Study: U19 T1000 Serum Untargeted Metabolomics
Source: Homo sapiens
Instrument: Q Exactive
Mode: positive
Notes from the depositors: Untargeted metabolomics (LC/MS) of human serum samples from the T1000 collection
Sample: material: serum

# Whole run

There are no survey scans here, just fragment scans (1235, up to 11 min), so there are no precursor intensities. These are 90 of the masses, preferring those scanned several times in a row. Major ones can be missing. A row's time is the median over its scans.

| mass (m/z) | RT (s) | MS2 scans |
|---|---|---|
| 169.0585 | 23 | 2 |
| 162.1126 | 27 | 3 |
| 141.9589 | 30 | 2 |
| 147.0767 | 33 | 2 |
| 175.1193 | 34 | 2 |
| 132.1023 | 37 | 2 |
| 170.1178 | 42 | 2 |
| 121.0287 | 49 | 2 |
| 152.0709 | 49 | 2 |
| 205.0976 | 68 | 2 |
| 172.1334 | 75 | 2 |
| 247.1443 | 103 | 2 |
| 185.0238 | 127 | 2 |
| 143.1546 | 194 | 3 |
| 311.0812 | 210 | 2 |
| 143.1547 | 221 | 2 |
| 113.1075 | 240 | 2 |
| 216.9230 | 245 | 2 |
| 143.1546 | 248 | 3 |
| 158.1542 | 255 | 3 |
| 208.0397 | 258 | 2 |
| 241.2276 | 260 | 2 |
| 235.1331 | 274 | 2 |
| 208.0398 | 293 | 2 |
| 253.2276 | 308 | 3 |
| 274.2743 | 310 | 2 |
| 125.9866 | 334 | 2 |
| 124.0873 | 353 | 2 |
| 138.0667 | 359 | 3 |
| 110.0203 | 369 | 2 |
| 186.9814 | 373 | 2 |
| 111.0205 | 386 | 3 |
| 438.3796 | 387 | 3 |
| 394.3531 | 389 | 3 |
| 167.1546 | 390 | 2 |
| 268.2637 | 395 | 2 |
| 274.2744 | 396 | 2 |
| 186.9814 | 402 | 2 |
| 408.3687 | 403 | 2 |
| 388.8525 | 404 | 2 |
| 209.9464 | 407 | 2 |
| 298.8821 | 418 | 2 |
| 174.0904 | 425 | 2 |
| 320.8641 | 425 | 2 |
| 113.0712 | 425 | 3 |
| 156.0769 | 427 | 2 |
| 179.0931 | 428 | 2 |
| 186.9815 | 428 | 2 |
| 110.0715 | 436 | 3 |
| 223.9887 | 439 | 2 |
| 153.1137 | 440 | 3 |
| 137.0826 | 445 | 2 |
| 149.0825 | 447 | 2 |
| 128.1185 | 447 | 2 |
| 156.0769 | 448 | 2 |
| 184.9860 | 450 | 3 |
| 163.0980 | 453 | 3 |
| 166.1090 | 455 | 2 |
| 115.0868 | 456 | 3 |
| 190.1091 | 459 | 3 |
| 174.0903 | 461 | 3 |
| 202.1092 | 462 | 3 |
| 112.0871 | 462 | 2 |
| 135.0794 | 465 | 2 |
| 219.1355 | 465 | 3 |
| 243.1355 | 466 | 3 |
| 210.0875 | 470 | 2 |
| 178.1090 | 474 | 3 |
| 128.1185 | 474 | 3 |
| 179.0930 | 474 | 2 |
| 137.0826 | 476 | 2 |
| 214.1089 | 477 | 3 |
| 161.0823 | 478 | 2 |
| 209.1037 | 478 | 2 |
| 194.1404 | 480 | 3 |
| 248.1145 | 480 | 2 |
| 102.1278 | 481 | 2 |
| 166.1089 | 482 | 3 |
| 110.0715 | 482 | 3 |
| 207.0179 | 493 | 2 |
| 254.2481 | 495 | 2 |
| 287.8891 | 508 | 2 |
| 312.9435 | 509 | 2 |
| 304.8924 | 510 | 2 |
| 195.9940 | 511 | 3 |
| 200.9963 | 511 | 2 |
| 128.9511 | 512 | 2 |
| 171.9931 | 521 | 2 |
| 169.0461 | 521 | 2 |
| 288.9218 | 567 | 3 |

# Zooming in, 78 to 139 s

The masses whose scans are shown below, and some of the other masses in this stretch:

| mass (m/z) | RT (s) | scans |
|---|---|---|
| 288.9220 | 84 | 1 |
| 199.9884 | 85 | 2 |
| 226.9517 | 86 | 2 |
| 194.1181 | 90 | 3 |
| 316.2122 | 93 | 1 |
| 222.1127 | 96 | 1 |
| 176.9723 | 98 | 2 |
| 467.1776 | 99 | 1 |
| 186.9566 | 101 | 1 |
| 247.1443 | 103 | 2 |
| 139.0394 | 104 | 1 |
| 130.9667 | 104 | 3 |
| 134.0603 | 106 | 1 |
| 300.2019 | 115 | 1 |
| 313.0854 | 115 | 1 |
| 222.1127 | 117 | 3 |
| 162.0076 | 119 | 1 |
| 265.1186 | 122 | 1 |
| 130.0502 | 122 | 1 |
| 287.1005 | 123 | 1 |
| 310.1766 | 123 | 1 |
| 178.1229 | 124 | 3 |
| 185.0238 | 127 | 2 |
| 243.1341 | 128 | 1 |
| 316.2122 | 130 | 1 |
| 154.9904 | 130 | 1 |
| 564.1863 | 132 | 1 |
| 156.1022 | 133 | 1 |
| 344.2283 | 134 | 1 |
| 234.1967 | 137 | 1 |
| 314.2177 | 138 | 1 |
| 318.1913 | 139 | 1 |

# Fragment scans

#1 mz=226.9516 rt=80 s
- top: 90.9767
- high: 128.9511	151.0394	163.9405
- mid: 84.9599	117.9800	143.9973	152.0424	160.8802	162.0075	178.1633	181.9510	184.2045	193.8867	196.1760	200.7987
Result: Reads as salt cluster ion.

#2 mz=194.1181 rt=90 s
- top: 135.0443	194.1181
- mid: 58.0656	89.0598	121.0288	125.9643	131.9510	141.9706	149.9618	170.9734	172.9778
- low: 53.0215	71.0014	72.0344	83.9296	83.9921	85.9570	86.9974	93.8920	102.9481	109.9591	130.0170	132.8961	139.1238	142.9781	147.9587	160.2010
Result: Ion C11H16NO2+, likely [M+H]+ of C11H15NO2; structure open.
Peak formulas, by exact mass: m/z 58.0656 C3H8N+ | m/z 121.0288 C7H5O2+ | m/z 135.0443 C8H7O2+ | m/z 194.1181 C11H16NO2+ precursor

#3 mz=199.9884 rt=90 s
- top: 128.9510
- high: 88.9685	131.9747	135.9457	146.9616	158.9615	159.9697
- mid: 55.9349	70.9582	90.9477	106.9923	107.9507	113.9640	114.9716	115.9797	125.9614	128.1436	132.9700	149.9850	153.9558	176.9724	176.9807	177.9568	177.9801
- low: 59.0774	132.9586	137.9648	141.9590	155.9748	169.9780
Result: Reads as inorganic or metal-containing ion.

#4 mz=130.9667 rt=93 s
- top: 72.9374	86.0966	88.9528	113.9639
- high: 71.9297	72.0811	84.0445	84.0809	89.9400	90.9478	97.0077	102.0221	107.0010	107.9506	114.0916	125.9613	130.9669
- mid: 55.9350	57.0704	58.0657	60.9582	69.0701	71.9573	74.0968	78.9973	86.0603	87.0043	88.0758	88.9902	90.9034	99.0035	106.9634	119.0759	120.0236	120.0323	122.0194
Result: Likely iron adduct ion: FeC2H5NO2+.

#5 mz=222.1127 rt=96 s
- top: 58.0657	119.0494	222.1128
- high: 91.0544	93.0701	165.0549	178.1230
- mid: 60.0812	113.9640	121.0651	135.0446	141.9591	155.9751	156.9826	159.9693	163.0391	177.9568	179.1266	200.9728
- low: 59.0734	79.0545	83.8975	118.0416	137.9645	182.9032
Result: Composition C12H16NO3+; not identified further.
Peak formulas, by exact mass: m/z 58.0657 C3H8N+ | m/z 60.0812 C3H10N+ | m/z 79.0545 C6H7+ | m/z 91.0544 C7H7+ | m/z 93.0701 C7H9+ | m/z 119.0494 C8H7O+ | m/z 121.0651 C8H9O+ | m/z 135.0446 C8H7O2+ | m/z 163.0391 C9H7O3+ | m/z 165.0549 C9H9O3+ | m/z 178.1230 C11H16NO+ | m/z 222.1128 C12H16NO3+ precursor

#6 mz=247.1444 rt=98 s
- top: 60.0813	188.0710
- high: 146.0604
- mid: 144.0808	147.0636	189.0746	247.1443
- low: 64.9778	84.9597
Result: Putatively Hypaphorine (C14H18N2O2, [M+H]+): C[N+](C)(C)C(Cc1c[nH]c2ccccc12)C(=O)[O-].
Peak formulas, by exact mass: m/z 60.0813 C3H10N+ protonated trimethylamine | m/z 144.0808 C10H10N+ | m/z 146.0604 C9H8NO+ | m/z 188.0710 C11H10NO2+ | m/z 247.1443 C14H19N2O2+ precursor

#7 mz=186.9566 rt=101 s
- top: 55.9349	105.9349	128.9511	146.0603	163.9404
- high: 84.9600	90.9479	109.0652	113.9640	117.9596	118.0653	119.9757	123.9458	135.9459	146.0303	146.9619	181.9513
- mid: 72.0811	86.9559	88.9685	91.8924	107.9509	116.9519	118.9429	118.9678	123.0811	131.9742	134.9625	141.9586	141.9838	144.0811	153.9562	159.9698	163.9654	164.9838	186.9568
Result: Reads as inorganic or metal-containing ion.

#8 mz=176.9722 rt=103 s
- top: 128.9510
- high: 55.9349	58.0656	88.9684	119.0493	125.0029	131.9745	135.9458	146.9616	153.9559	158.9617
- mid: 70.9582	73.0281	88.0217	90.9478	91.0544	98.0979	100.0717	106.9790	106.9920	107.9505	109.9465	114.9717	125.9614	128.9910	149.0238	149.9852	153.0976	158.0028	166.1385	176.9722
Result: Reads as inorganic or metal-containing ion.

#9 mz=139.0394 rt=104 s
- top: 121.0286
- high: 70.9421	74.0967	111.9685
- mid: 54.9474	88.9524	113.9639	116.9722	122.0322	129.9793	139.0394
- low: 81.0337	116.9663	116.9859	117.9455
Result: Likely Salicylic acid, O=C(O)c1ccccc1O (C7H6O3, [M+H]+).
Peak formulas, by exact mass: m/z 121.0286 C7H5O2+ | m/z 139.0394 C7H7O3+ precursor
Ranked candidates for C7H6O3 [M+H]+: Salicylic acid, O=C(O)c1ccccc1O: 0.71 | O=C(O)C1=CC(=CO)C=C1: 0.11 | 2-cyclopenta-2,4-dien-1-ylidene-2-hydroxyacetic acid, O=C(O)C(O)=C1C=CC=C1: 0.04 | not listed: 0.14

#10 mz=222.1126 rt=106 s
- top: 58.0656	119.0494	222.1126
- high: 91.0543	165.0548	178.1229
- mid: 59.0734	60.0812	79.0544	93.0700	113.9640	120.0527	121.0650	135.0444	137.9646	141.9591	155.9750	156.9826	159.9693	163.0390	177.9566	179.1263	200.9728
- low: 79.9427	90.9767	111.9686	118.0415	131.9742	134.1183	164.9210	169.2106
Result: Composition C12H16NO3+; not identified further.
Peak formulas, by exact mass: m/z 58.0656 C3H8N+ | m/z 60.0812 C3H10N+ | m/z 79.0544 C6H7+ | m/z 91.0543 C7H7+ | m/z 93.0700 C7H9+ | m/z 119.0494 C8H7O+ | m/z 121.0650 C8H9O+ | m/z 135.0444 C8H7O2+ | m/z 163.0390 C9H7O3+ | m/z 165.0548 C9H9O3+ | m/z 178.1229 C11H16NO+ | m/z 222.1126 C12H16NO3+ precursor

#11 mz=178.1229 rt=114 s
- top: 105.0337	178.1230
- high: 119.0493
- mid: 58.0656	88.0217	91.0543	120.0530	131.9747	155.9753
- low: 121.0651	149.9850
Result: Composition C11H16NO+; not identified further.
Peak formulas, by exact mass: m/z 58.0656 C3H8N+ | m/z 91.0543 C7H7+ | m/z 105.0337 C7H5O+ | m/z 119.0493 C8H7O+ | m/z 178.1230 C11H16NO+ precursor

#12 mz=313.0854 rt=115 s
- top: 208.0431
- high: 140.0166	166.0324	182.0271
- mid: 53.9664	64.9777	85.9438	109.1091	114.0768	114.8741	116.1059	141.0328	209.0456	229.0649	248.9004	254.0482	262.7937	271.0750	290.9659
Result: Likely Acetaminophen mercapturate, CC(=O)Nc1ccc(O)c(SCC(NC(C)=O)C(=O)O)c1 (C13H16N2O5S, [M+H]+). Likely class: Carboxylic acids and derivatives.
Peak formulas, by exact mass: m/z 140.0166 C6H6NOS+ | m/z 166.0324 C8H8NOS+ | m/z 182.0271 C8H8NO2S+ | m/z 208.0431 C10H10NO2S+ | m/z 229.0649 C9H13N2O3S+ | m/z 254.0482 C11H12NO4S+ | m/z 271.0750 C11H15N2O4S+
Ranked candidates for C13H16N2O5S [M+H]+: Acetaminophen mercapturate, CC(=O)Nc1ccc(O)c(SCC(NC(C)=O)C(=O)O)c1: 0.71 | not listed: 0.29

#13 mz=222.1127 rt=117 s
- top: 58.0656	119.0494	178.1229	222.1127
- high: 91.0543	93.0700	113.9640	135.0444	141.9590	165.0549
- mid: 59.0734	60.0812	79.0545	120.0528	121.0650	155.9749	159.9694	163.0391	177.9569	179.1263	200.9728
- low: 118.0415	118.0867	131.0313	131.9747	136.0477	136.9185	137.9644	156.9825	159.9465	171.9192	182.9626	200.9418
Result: Composition C12H16NO3+; not identified further.
Peak formulas, by exact mass: m/z 58.0656 C3H8N+ | m/z 60.0812 C3H10N+ | m/z 79.0545 C6H7+ | m/z 91.0543 C7H7+ | m/z 93.0700 C7H9+ | m/z 119.0494 C8H7O+ | m/z 121.0650 C8H9O+ | m/z 135.0444 C8H7O2+ | m/z 163.0391 C9H7O3+ | m/z 165.0549 C9H9O3+ | m/z 178.1229 C11H16NO+ | m/z 222.1127 C12H16NO3+ precursor

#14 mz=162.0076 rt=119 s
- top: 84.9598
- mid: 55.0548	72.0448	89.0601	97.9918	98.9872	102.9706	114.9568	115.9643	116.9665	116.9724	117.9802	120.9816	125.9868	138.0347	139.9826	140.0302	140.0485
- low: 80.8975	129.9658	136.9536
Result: Reads as inorganic or metal-containing ion.

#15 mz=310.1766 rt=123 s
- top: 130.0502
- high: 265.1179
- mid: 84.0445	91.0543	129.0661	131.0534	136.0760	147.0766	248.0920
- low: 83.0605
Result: Ion formula probably C15H24N3O4+.
Peak formulas, by exact mass: m/z 84.0445 C4H6NO+ | m/z 91.0543 C7H7+ | m/z 129.0661 C5H9N2O2+ | m/z 130.0502 C5H8NO3+ | m/z 136.0760 C8H10NO+ | m/z 147.0766 C5H11N2O3+ | m/z 265.1179 C13H17N2O4+

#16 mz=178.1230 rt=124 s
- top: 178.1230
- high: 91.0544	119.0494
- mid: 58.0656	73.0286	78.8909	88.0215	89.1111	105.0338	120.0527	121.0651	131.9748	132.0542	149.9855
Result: Composition C11H16NO+; not identified further.
Peak formulas, by exact mass: m/z 58.0656 C3H8N+ | m/z 91.0544 C7H7+ | m/z 105.0338 C7H5O+ | m/z 119.0494 C8H7O+ | m/z 121.0651 C8H9O+ | m/z 178.1230 C11H16NO+ precursor
Ranked candidates for C11H16NO [M]+: (2-formylphenyl)methyl-trimethylazanium, C[N+](C)(C)Cc1ccccc1C=O: 0.19 | [(E)-2-(4-hydroxyphenyl)ethenyl]-trimethylazanium, C[N+](C)(C)C=Cc1ccc(O)cc1: 0.09 | (3-formylphenyl)methyl-trimethylazanium, C[N+](C)(C)Cc1cccc(C=O)c1: 0.05 | trimethyl(phenacyl)azanium, C[N+](C)(C)CC(=O)c1ccccc1: 0.04 | not listed: 0.63

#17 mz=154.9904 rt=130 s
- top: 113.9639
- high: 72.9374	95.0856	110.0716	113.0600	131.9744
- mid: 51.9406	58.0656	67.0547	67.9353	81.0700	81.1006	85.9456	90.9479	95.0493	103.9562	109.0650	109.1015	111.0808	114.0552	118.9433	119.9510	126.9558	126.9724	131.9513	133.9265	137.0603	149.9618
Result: Reads as inorganic or metal-containing ion.

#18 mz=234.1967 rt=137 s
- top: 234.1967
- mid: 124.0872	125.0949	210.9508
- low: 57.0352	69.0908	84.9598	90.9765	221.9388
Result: Ion C14H24N3+, likely [M+H]+ of C14H23N3; structure open. This scan alone may not settle the call.
Peak formulas, by exact mass: m/z 124.0872 C6H10N3+ | m/z 234.1967 C14H24N3+ precursor

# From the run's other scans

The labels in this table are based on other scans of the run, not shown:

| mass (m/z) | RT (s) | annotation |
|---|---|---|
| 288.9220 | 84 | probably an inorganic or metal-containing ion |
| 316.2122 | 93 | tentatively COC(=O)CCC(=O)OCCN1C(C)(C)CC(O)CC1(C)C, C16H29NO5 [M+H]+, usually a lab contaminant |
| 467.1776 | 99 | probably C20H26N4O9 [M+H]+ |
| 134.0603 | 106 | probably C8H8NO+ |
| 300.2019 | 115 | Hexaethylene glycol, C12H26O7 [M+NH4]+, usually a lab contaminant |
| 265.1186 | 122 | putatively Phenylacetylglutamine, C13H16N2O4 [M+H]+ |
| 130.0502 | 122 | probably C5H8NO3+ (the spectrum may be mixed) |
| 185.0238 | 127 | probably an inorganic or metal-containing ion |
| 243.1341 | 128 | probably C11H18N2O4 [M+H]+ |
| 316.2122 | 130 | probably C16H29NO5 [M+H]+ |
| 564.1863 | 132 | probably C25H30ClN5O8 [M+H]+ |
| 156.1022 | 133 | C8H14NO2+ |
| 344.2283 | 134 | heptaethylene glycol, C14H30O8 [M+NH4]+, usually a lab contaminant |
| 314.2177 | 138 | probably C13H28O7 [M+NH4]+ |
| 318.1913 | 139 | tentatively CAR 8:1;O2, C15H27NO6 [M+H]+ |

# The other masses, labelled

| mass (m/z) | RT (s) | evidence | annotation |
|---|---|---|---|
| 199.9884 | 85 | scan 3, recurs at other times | probably an inorganic or metal-containing ion (perhaps background, or a peak's tail) |
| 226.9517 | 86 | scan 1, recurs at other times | probably a salt cluster ion (perhaps background, or a peak's tail) |
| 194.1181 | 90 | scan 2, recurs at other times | probably C11H15NO2 [M+H]+ (perhaps background, or a peak's tail) |
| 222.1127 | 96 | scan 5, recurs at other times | C12H16NO3+ (perhaps background, or a peak's tail) |
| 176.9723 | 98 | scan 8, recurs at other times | probably an inorganic or metal-containing ion (perhaps background, or a peak's tail) |
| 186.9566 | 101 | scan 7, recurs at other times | probably an inorganic or metal-containing ion (perhaps background, or a peak's tail) |
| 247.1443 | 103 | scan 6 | putatively Hypaphorine, C14H18N2O2 [M+H]+ |
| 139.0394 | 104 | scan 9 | likely Salicylic acid, C7H6O3 [M+H]+ |
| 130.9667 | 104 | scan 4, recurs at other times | probably an iron adduct ion (perhaps background, or a peak's tail) |
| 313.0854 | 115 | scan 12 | likely Acetaminophen mercapturate, C13H16N2O5S [M+H]+ |
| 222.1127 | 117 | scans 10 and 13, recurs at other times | C12H16NO3+ (perhaps background, or a peak's tail) |
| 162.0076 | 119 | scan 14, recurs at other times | probably an inorganic or metal-containing ion (perhaps background, or a peak's tail) |
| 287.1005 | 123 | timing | probably [M+Na]+ of the molecule that gives 265.1186 (putatively Phenylacetylglutamine) |
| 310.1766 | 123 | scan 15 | tentatively C15H24N3O4+ |
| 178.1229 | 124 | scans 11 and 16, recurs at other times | C11H16NO+ (perhaps background, or a peak's tail) |
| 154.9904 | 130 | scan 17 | probably an inorganic or metal-containing ion |
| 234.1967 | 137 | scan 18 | probably C14H23N3 [M+H]+ |

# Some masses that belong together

- At 122 s, 2 masses probably come from one molecule, putatively Phenylacetylglutamine (C13H16N2O4): 265.1186 [M+H]+ and 287.1005 [M+Na]+.